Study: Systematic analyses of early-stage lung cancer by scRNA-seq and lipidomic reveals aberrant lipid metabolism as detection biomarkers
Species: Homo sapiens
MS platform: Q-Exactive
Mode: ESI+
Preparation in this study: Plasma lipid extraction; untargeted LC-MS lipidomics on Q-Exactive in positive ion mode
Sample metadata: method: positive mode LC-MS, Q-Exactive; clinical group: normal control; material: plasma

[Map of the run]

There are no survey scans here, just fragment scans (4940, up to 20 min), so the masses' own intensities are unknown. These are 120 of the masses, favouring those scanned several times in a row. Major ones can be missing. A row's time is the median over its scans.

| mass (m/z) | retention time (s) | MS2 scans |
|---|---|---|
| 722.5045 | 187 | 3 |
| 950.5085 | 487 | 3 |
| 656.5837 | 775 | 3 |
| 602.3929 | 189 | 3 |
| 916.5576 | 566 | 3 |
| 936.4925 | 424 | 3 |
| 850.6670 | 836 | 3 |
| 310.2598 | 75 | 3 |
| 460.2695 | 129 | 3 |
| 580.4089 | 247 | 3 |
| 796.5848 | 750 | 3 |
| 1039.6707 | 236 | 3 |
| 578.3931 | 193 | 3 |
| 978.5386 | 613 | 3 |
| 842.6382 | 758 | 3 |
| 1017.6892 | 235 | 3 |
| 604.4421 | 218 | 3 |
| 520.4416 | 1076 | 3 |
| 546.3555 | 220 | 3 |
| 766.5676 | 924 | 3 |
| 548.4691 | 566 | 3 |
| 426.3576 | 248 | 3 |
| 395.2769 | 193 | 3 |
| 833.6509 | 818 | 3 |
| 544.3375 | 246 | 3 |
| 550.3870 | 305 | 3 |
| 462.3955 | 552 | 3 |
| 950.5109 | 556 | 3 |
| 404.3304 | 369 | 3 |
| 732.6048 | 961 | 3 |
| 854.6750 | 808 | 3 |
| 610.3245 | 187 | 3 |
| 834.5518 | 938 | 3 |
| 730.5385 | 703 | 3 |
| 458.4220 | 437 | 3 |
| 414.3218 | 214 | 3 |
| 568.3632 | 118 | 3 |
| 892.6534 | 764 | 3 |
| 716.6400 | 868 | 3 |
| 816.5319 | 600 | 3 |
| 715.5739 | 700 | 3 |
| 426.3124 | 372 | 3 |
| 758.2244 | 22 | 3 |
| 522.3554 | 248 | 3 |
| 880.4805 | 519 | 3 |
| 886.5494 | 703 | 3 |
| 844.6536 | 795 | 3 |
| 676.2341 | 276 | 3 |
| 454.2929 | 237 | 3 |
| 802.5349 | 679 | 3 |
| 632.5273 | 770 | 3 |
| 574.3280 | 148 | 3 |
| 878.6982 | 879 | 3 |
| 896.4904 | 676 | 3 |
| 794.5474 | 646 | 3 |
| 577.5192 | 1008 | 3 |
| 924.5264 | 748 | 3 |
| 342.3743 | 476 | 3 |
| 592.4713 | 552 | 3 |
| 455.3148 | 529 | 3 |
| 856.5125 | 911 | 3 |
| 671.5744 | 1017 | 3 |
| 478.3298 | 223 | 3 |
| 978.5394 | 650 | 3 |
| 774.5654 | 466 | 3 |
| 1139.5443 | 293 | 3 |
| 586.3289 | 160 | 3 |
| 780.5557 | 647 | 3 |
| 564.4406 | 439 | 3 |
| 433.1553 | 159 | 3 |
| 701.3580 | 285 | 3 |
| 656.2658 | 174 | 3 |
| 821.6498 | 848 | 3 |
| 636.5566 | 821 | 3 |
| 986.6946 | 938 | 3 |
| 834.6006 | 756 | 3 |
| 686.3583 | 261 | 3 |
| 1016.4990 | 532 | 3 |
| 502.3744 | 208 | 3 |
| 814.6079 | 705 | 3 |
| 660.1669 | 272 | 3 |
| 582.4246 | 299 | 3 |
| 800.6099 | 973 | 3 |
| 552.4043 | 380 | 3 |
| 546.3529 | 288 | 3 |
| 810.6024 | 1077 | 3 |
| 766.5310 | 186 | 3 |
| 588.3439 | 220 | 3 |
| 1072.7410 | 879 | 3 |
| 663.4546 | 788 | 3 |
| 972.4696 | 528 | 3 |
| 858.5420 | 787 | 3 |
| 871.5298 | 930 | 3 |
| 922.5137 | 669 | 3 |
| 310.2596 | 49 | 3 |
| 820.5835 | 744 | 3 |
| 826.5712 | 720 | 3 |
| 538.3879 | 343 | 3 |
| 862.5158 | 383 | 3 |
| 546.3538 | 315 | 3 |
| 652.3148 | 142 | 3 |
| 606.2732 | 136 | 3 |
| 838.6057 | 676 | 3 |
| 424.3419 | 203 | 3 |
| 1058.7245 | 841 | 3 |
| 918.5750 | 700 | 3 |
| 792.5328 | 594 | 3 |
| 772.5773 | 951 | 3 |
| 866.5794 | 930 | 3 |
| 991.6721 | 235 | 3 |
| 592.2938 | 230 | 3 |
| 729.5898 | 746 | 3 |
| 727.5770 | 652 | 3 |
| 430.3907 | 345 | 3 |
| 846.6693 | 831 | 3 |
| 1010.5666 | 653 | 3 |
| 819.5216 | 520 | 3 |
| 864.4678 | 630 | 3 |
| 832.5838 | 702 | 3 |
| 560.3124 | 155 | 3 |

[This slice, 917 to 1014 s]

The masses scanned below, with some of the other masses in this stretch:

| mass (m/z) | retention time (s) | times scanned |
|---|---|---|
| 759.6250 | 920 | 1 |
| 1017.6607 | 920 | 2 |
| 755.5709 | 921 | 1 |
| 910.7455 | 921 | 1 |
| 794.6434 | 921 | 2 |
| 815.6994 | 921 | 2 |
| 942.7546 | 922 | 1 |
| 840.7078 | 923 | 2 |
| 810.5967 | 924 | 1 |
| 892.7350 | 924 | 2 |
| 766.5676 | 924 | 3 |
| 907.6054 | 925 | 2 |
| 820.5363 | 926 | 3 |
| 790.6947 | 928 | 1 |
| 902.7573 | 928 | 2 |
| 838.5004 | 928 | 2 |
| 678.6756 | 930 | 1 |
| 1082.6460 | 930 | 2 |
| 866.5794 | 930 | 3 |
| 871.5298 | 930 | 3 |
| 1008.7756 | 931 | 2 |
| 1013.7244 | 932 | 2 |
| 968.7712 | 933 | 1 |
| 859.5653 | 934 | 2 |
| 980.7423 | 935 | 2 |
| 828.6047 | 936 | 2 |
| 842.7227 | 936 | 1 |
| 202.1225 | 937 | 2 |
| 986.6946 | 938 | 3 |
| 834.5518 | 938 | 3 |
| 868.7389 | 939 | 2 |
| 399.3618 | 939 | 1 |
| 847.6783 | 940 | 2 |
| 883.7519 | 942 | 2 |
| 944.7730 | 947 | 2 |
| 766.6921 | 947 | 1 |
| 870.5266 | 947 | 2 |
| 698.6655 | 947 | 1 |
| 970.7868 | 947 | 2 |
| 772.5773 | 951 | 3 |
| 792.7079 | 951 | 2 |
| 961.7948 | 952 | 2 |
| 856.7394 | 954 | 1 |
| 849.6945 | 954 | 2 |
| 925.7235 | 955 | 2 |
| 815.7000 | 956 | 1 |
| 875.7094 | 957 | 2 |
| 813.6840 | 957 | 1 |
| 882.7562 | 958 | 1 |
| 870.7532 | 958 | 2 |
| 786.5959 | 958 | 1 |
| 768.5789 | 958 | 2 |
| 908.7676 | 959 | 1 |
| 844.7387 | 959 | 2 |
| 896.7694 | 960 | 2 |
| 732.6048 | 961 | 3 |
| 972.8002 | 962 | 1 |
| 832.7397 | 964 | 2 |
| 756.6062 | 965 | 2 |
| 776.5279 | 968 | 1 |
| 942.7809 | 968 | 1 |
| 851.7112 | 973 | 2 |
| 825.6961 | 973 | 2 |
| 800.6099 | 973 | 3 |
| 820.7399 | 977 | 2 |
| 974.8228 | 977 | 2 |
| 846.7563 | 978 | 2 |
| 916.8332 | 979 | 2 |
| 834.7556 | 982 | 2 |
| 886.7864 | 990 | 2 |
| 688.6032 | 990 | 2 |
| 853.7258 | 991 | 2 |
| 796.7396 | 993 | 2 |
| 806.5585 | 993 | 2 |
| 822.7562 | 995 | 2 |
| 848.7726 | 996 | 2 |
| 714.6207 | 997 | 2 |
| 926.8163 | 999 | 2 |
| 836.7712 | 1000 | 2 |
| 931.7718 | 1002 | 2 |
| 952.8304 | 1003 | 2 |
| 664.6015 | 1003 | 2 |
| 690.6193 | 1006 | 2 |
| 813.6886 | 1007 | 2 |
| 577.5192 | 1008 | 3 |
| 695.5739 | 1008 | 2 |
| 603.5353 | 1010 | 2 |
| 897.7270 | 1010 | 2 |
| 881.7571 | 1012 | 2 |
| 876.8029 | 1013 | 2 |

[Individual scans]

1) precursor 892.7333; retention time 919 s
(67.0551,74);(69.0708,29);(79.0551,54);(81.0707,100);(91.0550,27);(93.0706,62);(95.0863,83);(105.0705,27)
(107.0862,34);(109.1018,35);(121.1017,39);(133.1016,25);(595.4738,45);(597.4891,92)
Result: Ion formula C57H98NO6+; adduct and structure open. Confidence 0.97. Likely class: Glycerolipids.
Peak formulas, by exact mass:
- 67.0551 C5H7+
- 69.0708 C5H9+
- 79.0551 C6H7+
- 81.0707 C6H9+
- 91.0550 C7H7+
- 93.0706 C7H9+
- 95.0863 C7H11+
- 105.0705 C8H9+
- 107.0862 C8H11+
- 109.1018 C8H13+
- 121.1017 C9H13+
- 133.1016 C10H13+
- 595.4738 C39H63O4+
- 597.4891 C39H65O4+

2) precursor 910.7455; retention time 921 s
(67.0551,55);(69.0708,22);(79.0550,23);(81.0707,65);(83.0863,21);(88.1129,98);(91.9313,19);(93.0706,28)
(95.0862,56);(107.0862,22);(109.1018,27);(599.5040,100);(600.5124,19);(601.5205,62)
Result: Ion formula C57H100NO7+; adduct and structure open. Confidence 0.90.
Peak formulas, by exact mass:
- 67.0551 C5H7+
- 69.0708 C5H9+
- 79.0550 C6H7+
- 81.0707 C6H9+
- 83.0863 C6H11+
- 93.0706 C7H9+
- 95.0862 C7H11+
- 107.0862 C8H11+
- 109.1018 C8H13+
- 599.5040 C39H67O4+
- 601.5205 C39H69O4+

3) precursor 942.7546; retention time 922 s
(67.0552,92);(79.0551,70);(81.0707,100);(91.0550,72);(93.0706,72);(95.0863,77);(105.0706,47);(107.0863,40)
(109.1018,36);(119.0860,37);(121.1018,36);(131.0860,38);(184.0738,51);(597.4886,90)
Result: Level 4: C61H100NO6+.
Peak formulas, by exact mass:
- 67.0552 C5H7+
- 79.0551 C6H7+
- 81.0707 C6H9+
- 91.0550 C7H7+
- 93.0706 C7H9+
- 95.0863 C7H11+
- 105.0706 C8H9+
- 107.0863 C8H11+
- 109.1018 C8H13+
- 119.0860 C9H11+
- 121.1018 C9H13+
- 131.0860 C10H11+
- 597.4886 C39H65O4+

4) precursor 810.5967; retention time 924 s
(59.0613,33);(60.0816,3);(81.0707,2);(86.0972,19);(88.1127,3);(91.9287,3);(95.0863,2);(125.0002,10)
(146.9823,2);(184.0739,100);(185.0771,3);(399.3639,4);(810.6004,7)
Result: Ion C46H85NO8P+, likely [M+H]+ of C46H84NO8P; structure open. Confidence 0.91. Likely class: Glycerophospholipids.
Peak formulas, by exact mass:
- 86.0972 C5H12N+
- 125.0002 C2H6O4P+
- 810.6004 C46H85NO8P+ (precursor)

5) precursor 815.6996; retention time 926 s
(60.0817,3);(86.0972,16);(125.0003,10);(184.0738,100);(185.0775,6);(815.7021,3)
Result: Level 3: SM 42:1;O2 | C47H95N2O6P | [M+H]+.
Peak formulas, by exact mass:
- 86.0972 C5H12N+
- 815.7021 C47H96N2O6P+ (precursor)

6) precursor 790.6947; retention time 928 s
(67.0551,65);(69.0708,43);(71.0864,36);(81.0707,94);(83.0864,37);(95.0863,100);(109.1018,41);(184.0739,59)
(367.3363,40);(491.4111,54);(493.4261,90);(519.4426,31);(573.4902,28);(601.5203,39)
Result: Formula only (level 4): ion C49H92NO6+; adduct uncertain.
Peak formulas, by exact mass:
- 67.0551 C5H7+
- 69.0708 C5H9+
- 71.0864 C5H11+
- 81.0707 C6H9+
- 83.0864 C6H11+
- 95.0863 C7H11+
- 109.1018 C8H13+
- 367.3363 C27H43+
- 491.4111 C31H55O4+
- 493.4261 C31H57O4+
- 519.4426 C33H59O4+
- 573.4902 C37H65O4+
- 601.5203 C39H69O4+

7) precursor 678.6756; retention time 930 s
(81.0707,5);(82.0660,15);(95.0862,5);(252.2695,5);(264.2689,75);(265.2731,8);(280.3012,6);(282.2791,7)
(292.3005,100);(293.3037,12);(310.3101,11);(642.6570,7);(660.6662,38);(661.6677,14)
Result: Level 3: Cer 44:1;O2 | C44H87NO3 | [M+H]+.
Peak formulas, by exact mass:
- 81.0707 C6H9+
- 82.0660 C5H8N+
- 95.0862 C7H11+
- 252.2695 C17H34N+
- 264.2689 C18H34N+
- 280.3012 C19H38N+
- 282.2791 C18H36NO+
- 292.3005 C20H38N+
- 310.3101 C20H40NO+
- 642.6570 C44H84NO+
- 660.6662 C44H86NO2+

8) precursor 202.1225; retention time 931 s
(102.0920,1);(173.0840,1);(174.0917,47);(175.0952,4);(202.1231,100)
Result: Ion formula C13H16NO+; adduct and structure open. Confidence 1.00.
Peak formulas, by exact mass:
- 174.0917 C11H12NO+
- 202.1231 C13H16NO+ (precursor)

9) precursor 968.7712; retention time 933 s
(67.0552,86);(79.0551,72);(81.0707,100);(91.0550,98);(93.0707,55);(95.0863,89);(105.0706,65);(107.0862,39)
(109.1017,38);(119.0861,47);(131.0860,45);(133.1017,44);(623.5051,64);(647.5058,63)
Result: Ion formula C63H102NO6+; adduct and structure open. Confidence 0.99. Likely class: Glycerolipids.
Peak formulas, by exact mass:
- 67.0552 C5H7+
- 79.0551 C6H7+
- 81.0707 C6H9+
- 91.0550 C7H7+
- 93.0707 C7H9+
- 95.0863 C7H11+
- 105.0706 C8H9+
- 107.0862 C8H11+
- 109.1017 C8H13+
- 119.0861 C9H11+
- 131.0860 C10H11+
- 133.1017 C10H13+
- 623.5051 C41H67O4+
- 647.5058 C43H67O4+

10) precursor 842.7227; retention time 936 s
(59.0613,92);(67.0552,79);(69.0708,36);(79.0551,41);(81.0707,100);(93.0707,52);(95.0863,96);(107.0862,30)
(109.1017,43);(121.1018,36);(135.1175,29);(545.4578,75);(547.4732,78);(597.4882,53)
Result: Lipid: TG 50:5 (C53H92O6, [M+NH4]+).
Peak formulas, by exact mass:
- 67.0552 C5H7+
- 69.0708 C5H9+
- 79.0551 C6H7+
- 81.0707 C6H9+
- 93.0707 C7H9+
- 95.0863 C7H11+
- 107.0862 C8H11+
- 109.1017 C8H13+
- 121.1018 C9H13+
- 135.1175 C10H15+
- 545.4578 C35H61O4+
- 547.4732 C35H63O4+
- 597.4882 C39H65O4+

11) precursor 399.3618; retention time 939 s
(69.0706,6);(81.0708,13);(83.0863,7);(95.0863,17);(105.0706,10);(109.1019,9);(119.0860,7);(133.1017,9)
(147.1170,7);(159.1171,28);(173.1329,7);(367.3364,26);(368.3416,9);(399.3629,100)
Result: Ion formula C28H47O+; adduct and structure open. Confidence 0.99. Likely class: Steroids and steroid derivatives.
Peak formulas, by exact mass:
- 69.0706 C5H9+
- 81.0708 C6H9+
- 83.0863 C6H11+
- 95.0863 C7H11+
- 105.0706 C8H9+
- 109.1019 C8H13+
- 119.0860 C9H11+
- 133.1017 C10H13+
- 147.1170 C11H15+
- 159.1171 C12H15+
- 173.1329 C13H17+
- 367.3364 C27H43+
- 399.3629 C28H47O+ (precursor)

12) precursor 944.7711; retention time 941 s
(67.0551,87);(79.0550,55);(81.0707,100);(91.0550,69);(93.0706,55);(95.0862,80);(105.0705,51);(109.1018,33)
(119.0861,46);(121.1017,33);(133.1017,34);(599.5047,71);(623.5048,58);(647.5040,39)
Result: Level 3: TG 58:10 | C61H98O6 | [M+NH4]+. Sum composition; the individual chains are not resolved.
Peak formulas, by exact mass:
- 67.0551 C5H7+
- 79.0550 C6H7+
- 81.0707 C6H9+
- 91.0550 C7H7+
- 93.0706 C7H9+
- 95.0862 C7H11+
- 105.0705 C8H9+
- 109.1018 C8H13+
- 119.0861 C9H11+
- 121.1017 C9H13+
- 133.1017 C10H13+
- 599.5047 C39H67O4+
- 623.5048 C41H67O4+
- 647.5040 C43H67O4+

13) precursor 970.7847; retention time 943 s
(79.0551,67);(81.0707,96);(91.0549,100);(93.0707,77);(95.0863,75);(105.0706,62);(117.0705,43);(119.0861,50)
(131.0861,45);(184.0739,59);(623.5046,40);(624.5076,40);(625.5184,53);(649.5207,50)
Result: Formula only (level 4): ion C63H104NO6+; adduct uncertain.
Peak formulas, by exact mass:
- 79.0551 C6H7+
- 81.0707 C6H9+
- 91.0549 C7H7+
- 93.0707 C7H9+
- 95.0863 C7H11+
- 105.0706 C8H9+
- 117.0705 C9H9+
- 119.0861 C9H11+
- 131.0861 C10H11+
- 623.5046 C41H67O4+
- 624.5076 C40H66NO4+
- 625.5184 C41H69O4+
- 649.5207 C43H69O4+

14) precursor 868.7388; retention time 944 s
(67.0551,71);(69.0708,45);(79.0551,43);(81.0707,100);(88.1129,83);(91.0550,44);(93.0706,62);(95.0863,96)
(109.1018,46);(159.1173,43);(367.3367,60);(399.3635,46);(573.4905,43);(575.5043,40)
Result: Ion formula C55H98NO6+; adduct and structure open. Confidence 0.99.
Peak formulas, by exact mass:
- 67.0551 C5H7+
- 69.0708 C5H9+
- 79.0551 C6H7+
- 81.0707 C6H9+
- 91.0550 C7H7+
- 93.0706 C7H9+
- 95.0863 C7H11+
- 109.1018 C8H13+
- 159.1173 C12H15+
- 367.3367 C27H43+
- 399.3635 C28H47O+
- 573.4905 C37H65O4+
- 575.5043 C37H67O4+

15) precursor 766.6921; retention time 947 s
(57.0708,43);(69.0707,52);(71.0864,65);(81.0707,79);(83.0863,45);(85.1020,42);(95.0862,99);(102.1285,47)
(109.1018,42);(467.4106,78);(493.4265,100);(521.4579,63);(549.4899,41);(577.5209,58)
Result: Ion formula C47H92NO6+; adduct and structure open. Confidence 0.99. Likely class: Glycerolipids.
Peak formulas, by exact mass:
- 57.0708 C4H9+
- 69.0707 C5H9+
- 71.0864 C5H11+
- 81.0707 C6H9+
- 83.0863 C6H11+
- 85.1020 C6H13+
- 95.0862 C7H11+
- 109.1018 C8H13+
- 467.4106 C29H55O4+
- 493.4265 C31H57O4+
- 521.4579 C33H61O4+
- 549.4899 C35H65O4+
- 577.5209 C37H69O4+

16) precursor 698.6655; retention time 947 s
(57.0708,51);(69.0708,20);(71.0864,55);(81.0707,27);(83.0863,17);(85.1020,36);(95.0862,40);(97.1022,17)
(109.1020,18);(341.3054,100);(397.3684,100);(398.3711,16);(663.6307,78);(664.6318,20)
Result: Ion formula C43H88NO5+; adduct and structure open. Confidence 1.00. Likely class: Glycerolipids.
Peak formulas, by exact mass:
- 57.0708 C4H9+
- 69.0708 C5H9+
- 71.0864 C5H11+
- 81.0707 C6H9+
- 83.0863 C6H11+
- 85.1020 C6H13+
- 95.0862 C7H11+
- 97.1022 C7H13+
- 109.1020 C8H13+
- 341.3054 C21H41O3+
- 397.3684 C25H49O3+
- 663.6307 C43H83O4+

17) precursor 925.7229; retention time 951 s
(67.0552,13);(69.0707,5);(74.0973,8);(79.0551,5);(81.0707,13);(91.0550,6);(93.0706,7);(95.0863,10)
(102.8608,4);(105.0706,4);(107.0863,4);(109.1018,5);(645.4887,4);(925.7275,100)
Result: Ion formula probably C59H98NaO6+.
Peak formulas, by exact mass:
- 67.0552 C5H7+
- 69.0707 C5H9+
- 79.0551 C6H7+
- 81.0707 C6H9+
- 91.0550 C7H7+
- 93.0706 C7H9+
- 95.0863 C7H11+
- 105.0706 C8H9+
- 107.0863 C8H11+
- 109.1018 C8H13+
- 925.7275 C59H98NaO6+ (precursor)

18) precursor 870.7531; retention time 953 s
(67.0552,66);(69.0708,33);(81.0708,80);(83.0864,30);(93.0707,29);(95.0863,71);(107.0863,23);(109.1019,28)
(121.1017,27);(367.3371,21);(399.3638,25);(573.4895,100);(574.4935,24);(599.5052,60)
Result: Level 3: TG 52:5 | C55H96O6 | [M+NH4]+.
Peak formulas, by exact mass:
- 67.0552 C5H7+
- 69.0708 C5H9+
- 81.0708 C6H9+
- 83.0864 C6H11+
- 93.0707 C7H9+
- 95.0863 C7H11+
- 107.0863 C8H11+
- 109.1019 C8H13+
- 121.1017 C9H13+
- 367.3371 C27H43+
- 399.3638 C28H47O+
- 573.4895 C37H65O4+
- 599.5052 C39H67O4+

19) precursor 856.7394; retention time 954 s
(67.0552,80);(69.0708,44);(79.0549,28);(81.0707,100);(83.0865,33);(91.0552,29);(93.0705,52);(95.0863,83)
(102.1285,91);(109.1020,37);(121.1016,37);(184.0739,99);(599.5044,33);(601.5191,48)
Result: The ion is best explained as C54H98NO6+.
Peak formulas, by exact mass:
- 67.0552 C5H7+
- 69.0708 C5H9+
- 79.0549 C6H7+
- 81.0707 C6H9+
- 83.0865 C6H11+
- 91.0552 C7H7+
- 93.0705 C7H9+
- 95.0863 C7H11+
- 102.1285 C6H16N+
- 109.1020 C8H13+
- 121.1016 C9H13+
- 599.5044 C39H67O4+
- 601.5191 C39H69O4+

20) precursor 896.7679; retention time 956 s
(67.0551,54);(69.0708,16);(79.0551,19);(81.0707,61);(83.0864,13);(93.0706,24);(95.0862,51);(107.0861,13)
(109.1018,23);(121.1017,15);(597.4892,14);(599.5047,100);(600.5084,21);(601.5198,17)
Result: Lipid: TG 54:6 (C57H98O6, [M+NH4]+).
Peak formulas, by exact mass:
- 67.0551 C5H7+
- 69.0708 C5H9+
- 79.0551 C6H7+
- 81.0707 C6H9+
- 83.0864 C6H11+
- 93.0706 C7H9+
- 95.0862 C7H11+
- 107.0861 C8H11+
- 109.1018 C8H13+
- 121.1017 C9H13+
- 597.4892 C39H65O4+
- 599.5047 C39H67O4+
- 601.5198 C39H69O4+

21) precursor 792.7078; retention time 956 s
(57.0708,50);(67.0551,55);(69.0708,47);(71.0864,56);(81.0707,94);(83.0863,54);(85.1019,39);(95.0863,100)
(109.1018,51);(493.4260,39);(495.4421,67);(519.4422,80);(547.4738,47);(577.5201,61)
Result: triacylglycerol; TG 46:2; C49H90O6; [M+NH4]+.
Peak formulas, by exact mass:
- 57.0708 C4H9+
- 67.0551 C5H7+
- 69.0708 C5H9+
- 71.0864 C5H11+
- 81.0707 C6H9+
- 83.0863 C6H11+
- 85.1019 C6H13+
- 95.0863 C7H11+
- 109.1018 C8H13+
- 493.4260 C31H57O4+
- 495.4421 C31H59O4+
- 519.4422 C33H59O4+
- 547.4738 C35H63O4+
- 577.5201 C37H69O4+

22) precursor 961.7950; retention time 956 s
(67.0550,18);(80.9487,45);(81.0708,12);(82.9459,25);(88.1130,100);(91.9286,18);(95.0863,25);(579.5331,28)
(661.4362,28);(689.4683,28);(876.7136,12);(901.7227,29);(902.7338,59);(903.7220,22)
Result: Ion formula C61H105N2O6+; adduct and structure open. Another ion of the same compound would help confirm this. Confidence 0.96.
Peak formulas, by exact mass:
- 67.0550 C5H7+
- 81.0708 C6H9+
- 88.1130 C5H14N+
- 95.0863 C7H11+
- 876.7136 C56H94NO6+
- 902.7338 C58H96NO6+
- 903.7220 C57H95N2O6+

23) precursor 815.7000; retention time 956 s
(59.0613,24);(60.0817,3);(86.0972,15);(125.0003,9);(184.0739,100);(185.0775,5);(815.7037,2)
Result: Fragments are those of a sphingomyelin. Mass fits SM 42:1;O2, C47H95N2O6P, as [M+H]+.
Peak formulas, by exact mass:
- 59.0613 C2H7N2+
- 86.0972 C5H12N+
- 815.7037 C47H96N2O6P+ (precursor)

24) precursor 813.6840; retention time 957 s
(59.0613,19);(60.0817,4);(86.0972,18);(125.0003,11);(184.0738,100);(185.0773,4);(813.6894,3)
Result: SM 42:2;O2, C47H93N2O6P, [M+H]+; sphingomyelin by its class-specific fragments.
Peak formulas, by exact mass:
- 59.0613 C2H7N2+
- 86.0972 C5H12N+
- 813.6894 C47H94N2O6P+ (precursor)

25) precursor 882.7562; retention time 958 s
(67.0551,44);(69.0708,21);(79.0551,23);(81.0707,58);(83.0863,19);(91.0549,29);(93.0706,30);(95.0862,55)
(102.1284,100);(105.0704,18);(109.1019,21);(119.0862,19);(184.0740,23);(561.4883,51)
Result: Ion formula C56H100NO6+; adduct and structure open. Confidence 0.98. Likely class: Glycerolipids.
Peak formulas, by exact mass:
- 67.0551 C5H7+
- 69.0708 C5H9+
- 79.0551 C6H7+
- 81.0707 C6H9+
- 83.0863 C6H11+
- 91.0549 C7H7+
- 93.0706 C7H9+
- 95.0862 C7H11+
- 105.0704 C8H9+
- 109.1019 C8H13+
- 119.0862 C9H11+
- 561.4883 C36H65O4+

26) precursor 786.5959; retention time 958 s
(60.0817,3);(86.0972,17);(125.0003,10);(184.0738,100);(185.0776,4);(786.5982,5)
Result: Ion formula C44H85NO8P+; adduct and structure open. Confidence 1.00. Likely class: Glycerophospholipids.
Peak formulas, by exact mass:
- 86.0972 C5H12N+
- 125.0003 C2H6O4P+
- 786.5982 C44H85NO8P+ (precursor)

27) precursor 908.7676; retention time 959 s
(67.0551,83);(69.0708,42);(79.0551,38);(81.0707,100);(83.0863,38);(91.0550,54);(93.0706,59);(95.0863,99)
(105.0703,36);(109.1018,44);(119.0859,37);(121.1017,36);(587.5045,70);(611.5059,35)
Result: triacylglycerol; TG 55:7; C58H98O6; [M+NH4]+.
Peak formulas, by exact mass:
- 67.0551 C5H7+
- 69.0708 C5H9+
- 79.0551 C6H7+
- 81.0707 C6H9+
- 83.0863 C6H11+
- 91.0550 C7H7+
- 93.0706 C7H9+
- 95.0863 C7H11+
- 105.0703 C8H9+
- 109.1018 C8H13+
- 119.0859 C9H11+
- 121.1017 C9H13+
- 587.5045 C38H67O4+
- 611.5059 C40H67O4+

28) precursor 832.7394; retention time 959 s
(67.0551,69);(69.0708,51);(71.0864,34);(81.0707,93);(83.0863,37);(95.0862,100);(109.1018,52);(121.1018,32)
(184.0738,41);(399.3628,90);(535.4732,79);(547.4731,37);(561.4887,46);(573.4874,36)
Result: Formula only (level 4): ion C52H98NO6+; adduct uncertain.
Peak formulas, by exact mass:
- 67.0551 C5H7+
- 69.0708 C5H9+
- 71.0864 C5H11+
- 81.0707 C6H9+
- 83.0863 C6H11+
- 95.0862 C7H11+
- 109.1018 C8H13+
- 121.1018 C9H13+
- 399.3628 C28H47O+
- 535.4732 C34H63O4+
- 547.4731 C35H63O4+
- 561.4887 C36H65O4+
- 573.4874 C37H65O4+

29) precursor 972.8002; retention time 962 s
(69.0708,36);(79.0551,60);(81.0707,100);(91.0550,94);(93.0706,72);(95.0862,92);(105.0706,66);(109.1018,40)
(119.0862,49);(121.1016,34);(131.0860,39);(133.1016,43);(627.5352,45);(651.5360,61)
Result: Ion formula C63H106NO6+; adduct and structure open. Confidence 1.00.
Peak formulas, by exact mass:
- 69.0708 C5H9+
- 79.0551 C6H7+
- 81.0707 C6H9+
- 91.0550 C7H7+
- 93.0706 C7H9+
- 95.0862 C7H11+
- 105.0706 C8H9+
- 109.1018 C8H13+
- 119.0862 C9H11+
- 121.1016 C9H13+
- 131.0860 C10H11+
- 133.1016 C10H13+
- 627.5352 C41H71O4+
- 651.5360 C43H71O4+

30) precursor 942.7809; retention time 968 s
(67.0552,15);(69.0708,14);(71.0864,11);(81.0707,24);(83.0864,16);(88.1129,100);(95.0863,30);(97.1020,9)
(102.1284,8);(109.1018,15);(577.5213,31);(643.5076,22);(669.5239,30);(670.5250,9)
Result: Ion formula probably C57H109KNO6+. Another ion of the same compound would help confirm this. Confidence 0.66.
Peak formulas, by exact mass:
- 67.0552 C5H7+
- 69.0708 C5H9+
- 71.0864 C5H11+
- 81.0707 C6H9+
- 83.0864 C6H11+
- 88.1129 C5H14N+
- 95.0863 C7H11+
- 97.1020 C7H13+
- 102.1284 C6H16N+
- 109.1018 C8H13+
- 577.5213 C37H69O4+
- 643.5076 C39H72KO4+
- 669.5239 C41H74KO4+

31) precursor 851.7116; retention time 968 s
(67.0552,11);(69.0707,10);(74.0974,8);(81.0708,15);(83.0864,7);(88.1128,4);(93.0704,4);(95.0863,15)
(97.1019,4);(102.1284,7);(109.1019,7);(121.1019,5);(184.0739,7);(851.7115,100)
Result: Small ions: 121.1019 C9H13+, 109.1019 C8H13+, 102.1284 C6H16N+, 97.1019 C7H13+, 95.0863 C7H11+, 93.0704 C7H9+, 88.1128 C5H14N+, 83.0864 C6H11+, 81.0708 C6H9+, 74.0974 C4H12N+, 69.0707 C5H9+, 67.0552 C5H7+.

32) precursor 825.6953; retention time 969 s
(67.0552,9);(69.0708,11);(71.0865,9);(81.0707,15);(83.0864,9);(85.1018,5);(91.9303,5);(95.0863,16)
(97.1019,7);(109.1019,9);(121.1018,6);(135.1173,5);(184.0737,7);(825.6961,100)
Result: Small ions: 121.1018 C9H13+, 109.1019 C8H13+, 97.1019 C7H13+, 95.0863 C7H11+, 85.1018 C6H13+, 83.0864 C6H11+, 81.0707 C6H9+, 71.0865 C5H11+, 69.0708 C5H9+, 67.0552 C5H7+.

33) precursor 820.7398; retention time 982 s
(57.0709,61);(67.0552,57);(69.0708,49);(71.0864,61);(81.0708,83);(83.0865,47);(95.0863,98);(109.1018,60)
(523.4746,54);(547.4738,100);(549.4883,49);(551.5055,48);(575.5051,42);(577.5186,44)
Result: triacylglycerol; TG 48:2; C51H94O6; [M+NH4]+.
Peak formulas, by exact mass:
- 57.0709 C4H9+
- 67.0552 C5H7+
- 69.0708 C5H9+
- 71.0864 C5H11+
- 81.0708 C6H9+
- 83.0865 C6H11+
- 95.0863 C7H11+
- 109.1018 C8H13+
- 523.4746 C33H63O4+
- 547.4738 C35H63O4+
- 549.4883 C35H65O4+
- 551.5055 C35H67O4+
- 575.5051 C37H67O4+
- 577.5186 C37H69O4+

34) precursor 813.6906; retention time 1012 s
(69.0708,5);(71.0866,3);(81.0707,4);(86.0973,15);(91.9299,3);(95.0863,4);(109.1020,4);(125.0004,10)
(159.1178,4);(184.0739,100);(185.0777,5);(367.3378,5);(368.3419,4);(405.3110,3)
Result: [M+H]+ of SM 42:2;O2, C47H93N2O6P. A better scan would help confirm this. Confidence 0.91.
Peak formulas, by exact mass:
- 69.0708 C5H9+
- 86.0973 C5H12N+
- 159.1178 C12H15+
- 367.3378 C27H43+

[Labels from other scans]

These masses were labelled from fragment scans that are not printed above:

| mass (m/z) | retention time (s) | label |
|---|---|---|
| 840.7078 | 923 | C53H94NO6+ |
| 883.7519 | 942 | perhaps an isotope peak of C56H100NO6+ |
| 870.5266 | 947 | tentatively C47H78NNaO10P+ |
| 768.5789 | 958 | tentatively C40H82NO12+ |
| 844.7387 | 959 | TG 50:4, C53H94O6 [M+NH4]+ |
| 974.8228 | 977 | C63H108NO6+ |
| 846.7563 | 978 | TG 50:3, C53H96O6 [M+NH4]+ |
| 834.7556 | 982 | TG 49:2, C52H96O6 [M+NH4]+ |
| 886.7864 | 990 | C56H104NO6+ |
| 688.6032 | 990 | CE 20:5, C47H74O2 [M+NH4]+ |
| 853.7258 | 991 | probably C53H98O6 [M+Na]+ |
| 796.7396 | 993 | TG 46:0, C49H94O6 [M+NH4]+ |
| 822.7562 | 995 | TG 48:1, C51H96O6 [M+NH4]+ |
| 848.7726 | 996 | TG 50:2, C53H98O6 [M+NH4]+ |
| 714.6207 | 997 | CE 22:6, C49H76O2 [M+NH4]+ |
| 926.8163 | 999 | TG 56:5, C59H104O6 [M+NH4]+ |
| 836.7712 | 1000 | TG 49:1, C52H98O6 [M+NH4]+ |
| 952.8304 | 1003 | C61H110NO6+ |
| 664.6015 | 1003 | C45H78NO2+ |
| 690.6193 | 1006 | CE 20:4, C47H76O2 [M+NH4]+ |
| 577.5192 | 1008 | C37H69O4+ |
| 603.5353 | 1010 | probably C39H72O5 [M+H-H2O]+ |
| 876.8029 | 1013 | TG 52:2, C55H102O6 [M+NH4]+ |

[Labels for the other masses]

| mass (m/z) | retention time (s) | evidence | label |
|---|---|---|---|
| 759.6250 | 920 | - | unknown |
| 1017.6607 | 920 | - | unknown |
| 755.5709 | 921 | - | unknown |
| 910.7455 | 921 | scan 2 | C57H100NO7+ |
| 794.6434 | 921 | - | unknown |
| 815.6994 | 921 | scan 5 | SM 42:1;O2, C47H95N2O6P [M+H]+ |
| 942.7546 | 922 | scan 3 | C61H100NO6+ |
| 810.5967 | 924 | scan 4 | probably C46H84NO8P [M+H]+ |
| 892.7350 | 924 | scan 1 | C57H98NO6+ |
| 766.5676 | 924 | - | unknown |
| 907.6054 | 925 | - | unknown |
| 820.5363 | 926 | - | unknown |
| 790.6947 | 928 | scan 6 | C49H92NO6+ |
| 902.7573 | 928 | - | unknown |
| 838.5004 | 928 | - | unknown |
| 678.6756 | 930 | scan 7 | Cer 44:1;O2, C44H87NO3 [M+H]+ |
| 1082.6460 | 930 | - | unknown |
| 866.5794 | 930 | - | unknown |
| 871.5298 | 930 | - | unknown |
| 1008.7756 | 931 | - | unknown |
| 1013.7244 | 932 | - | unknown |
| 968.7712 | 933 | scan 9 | C63H102NO6+ |
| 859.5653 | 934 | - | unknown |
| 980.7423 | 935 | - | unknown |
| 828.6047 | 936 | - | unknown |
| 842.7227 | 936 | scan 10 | TG 50:5, C53H92O6 [M+NH4]+ |
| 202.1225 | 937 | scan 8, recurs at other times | C13H16NO+ (perhaps background, or a peak's tail) |
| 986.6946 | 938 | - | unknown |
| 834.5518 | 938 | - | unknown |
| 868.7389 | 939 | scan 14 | C55H98NO6+ |
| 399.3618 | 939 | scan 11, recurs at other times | C28H47O+ (perhaps background, or a peak's tail) |
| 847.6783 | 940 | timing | probably [M+Na]+ of the molecule that gives 842.7227 (TG 50:5) |
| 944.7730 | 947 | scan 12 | TG 58:10, C61H98O6 [M+NH4]+ |
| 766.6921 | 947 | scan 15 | C47H92NO6+ |
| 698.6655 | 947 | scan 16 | C43H88NO5+ |
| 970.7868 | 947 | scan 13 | C63H104NO6+ |
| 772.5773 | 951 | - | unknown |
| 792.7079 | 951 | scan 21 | TG 46:2, C49H90O6 [M+NH4]+ |
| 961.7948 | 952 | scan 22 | probably C61H105N2O6+ |
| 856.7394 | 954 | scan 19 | C54H98NO6+ |
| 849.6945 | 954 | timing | probably [M+Na]+ of the molecule that gives 844.7387 (TG 50:4) |
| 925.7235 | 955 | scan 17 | tentatively C59H98NaO6+ |
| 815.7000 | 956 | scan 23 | SM 42:1;O2, C47H95N2O6P [M+H]+ |
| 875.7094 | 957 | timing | probably [M+Na]+ of the molecule that gives 870.7532 (TG 52:5) |
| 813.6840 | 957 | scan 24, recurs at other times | SM 42:2;O2, C47H93N2O6P [M+H]+ (perhaps background, or a peak's tail) |
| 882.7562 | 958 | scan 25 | C56H100NO6+ |
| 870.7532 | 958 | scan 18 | TG 52:5, C55H96O6 [M+NH4]+ |
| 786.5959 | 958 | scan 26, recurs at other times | C44H85NO8P+ (perhaps background, or a peak's tail) |
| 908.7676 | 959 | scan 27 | TG 55:7, C58H98O6 [M+NH4]+ |
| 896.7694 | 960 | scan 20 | TG 54:6, C57H98O6 [M+NH4]+ |
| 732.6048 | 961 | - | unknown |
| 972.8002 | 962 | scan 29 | C63H106NO6+ |
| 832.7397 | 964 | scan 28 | C52H98NO6+ |
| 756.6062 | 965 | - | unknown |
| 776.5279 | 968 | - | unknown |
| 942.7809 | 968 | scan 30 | tentatively C57H109KNO6+ |
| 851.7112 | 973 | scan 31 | unknown |
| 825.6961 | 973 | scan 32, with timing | probably [M+Na]+ of the molecule that gives 820.7399 (TG 48:2) |
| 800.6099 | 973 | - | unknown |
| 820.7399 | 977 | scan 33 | TG 48:2, C51H94O6 [M+NH4]+ |
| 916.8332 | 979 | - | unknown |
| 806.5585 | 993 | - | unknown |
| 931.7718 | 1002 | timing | probably [M+Na]+ of the molecule that gives 926.8163 (TG 56:5) |
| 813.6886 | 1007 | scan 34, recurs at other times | likely SM 42:2;O2, C47H93N2O6P [M+H]+ (perhaps background, or a peak's tail) |
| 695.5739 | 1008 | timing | probably [M+Na]+ of the molecule that gives 690.6193 (CE 20:4) |
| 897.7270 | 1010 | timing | probably [M+K]+ of the molecule that gives 876.8029 (TG 52:2) |
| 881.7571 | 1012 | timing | probably [M+Na]+ of the molecule that gives 876.8029 (TG 52:2) |

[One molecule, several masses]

- At 936 s, 2 masses probably come from one molecule, TG 50:5 (C53H92O6): 842.7227 [M+NH4]+ and 847.6783 [M+Na]+.
- At 958 s, 2 masses probably come from one molecule, TG 52:5 (C55H96O6): 870.7532 [M+NH4]+ and 875.7094 [M+Na]+.
- At 959 s, 2 masses probably come from one molecule, TG 50:4 (C53H94O6): 844.7387 [M+NH4]+ and 849.6945 [M+Na]+.
- At 977 s, 2 masses probably come from one molecule, TG 48:2 (C51H94O6): 820.7399 [M+NH4]+ and 825.6961 [M+Na]+.
- At 999 s, 2 masses probably come from one molecule, TG 56:5 (C59H104O6): 926.8163 [M+NH4]+ and 931.7718 [M+Na]+.
- At 1006 s, 2 masses probably come from one molecule, CE 20:4 (C47H76O2): 690.6193 [M+NH4]+ and 695.5739 [M+Na]+.
- At 1013 s, 3 masses probably come from one molecule, TG 52:2 (C55H102O6): 876.8029 [M+NH4]+, 881.7571 [M+Na]+ and 897.7270 [M+K]+.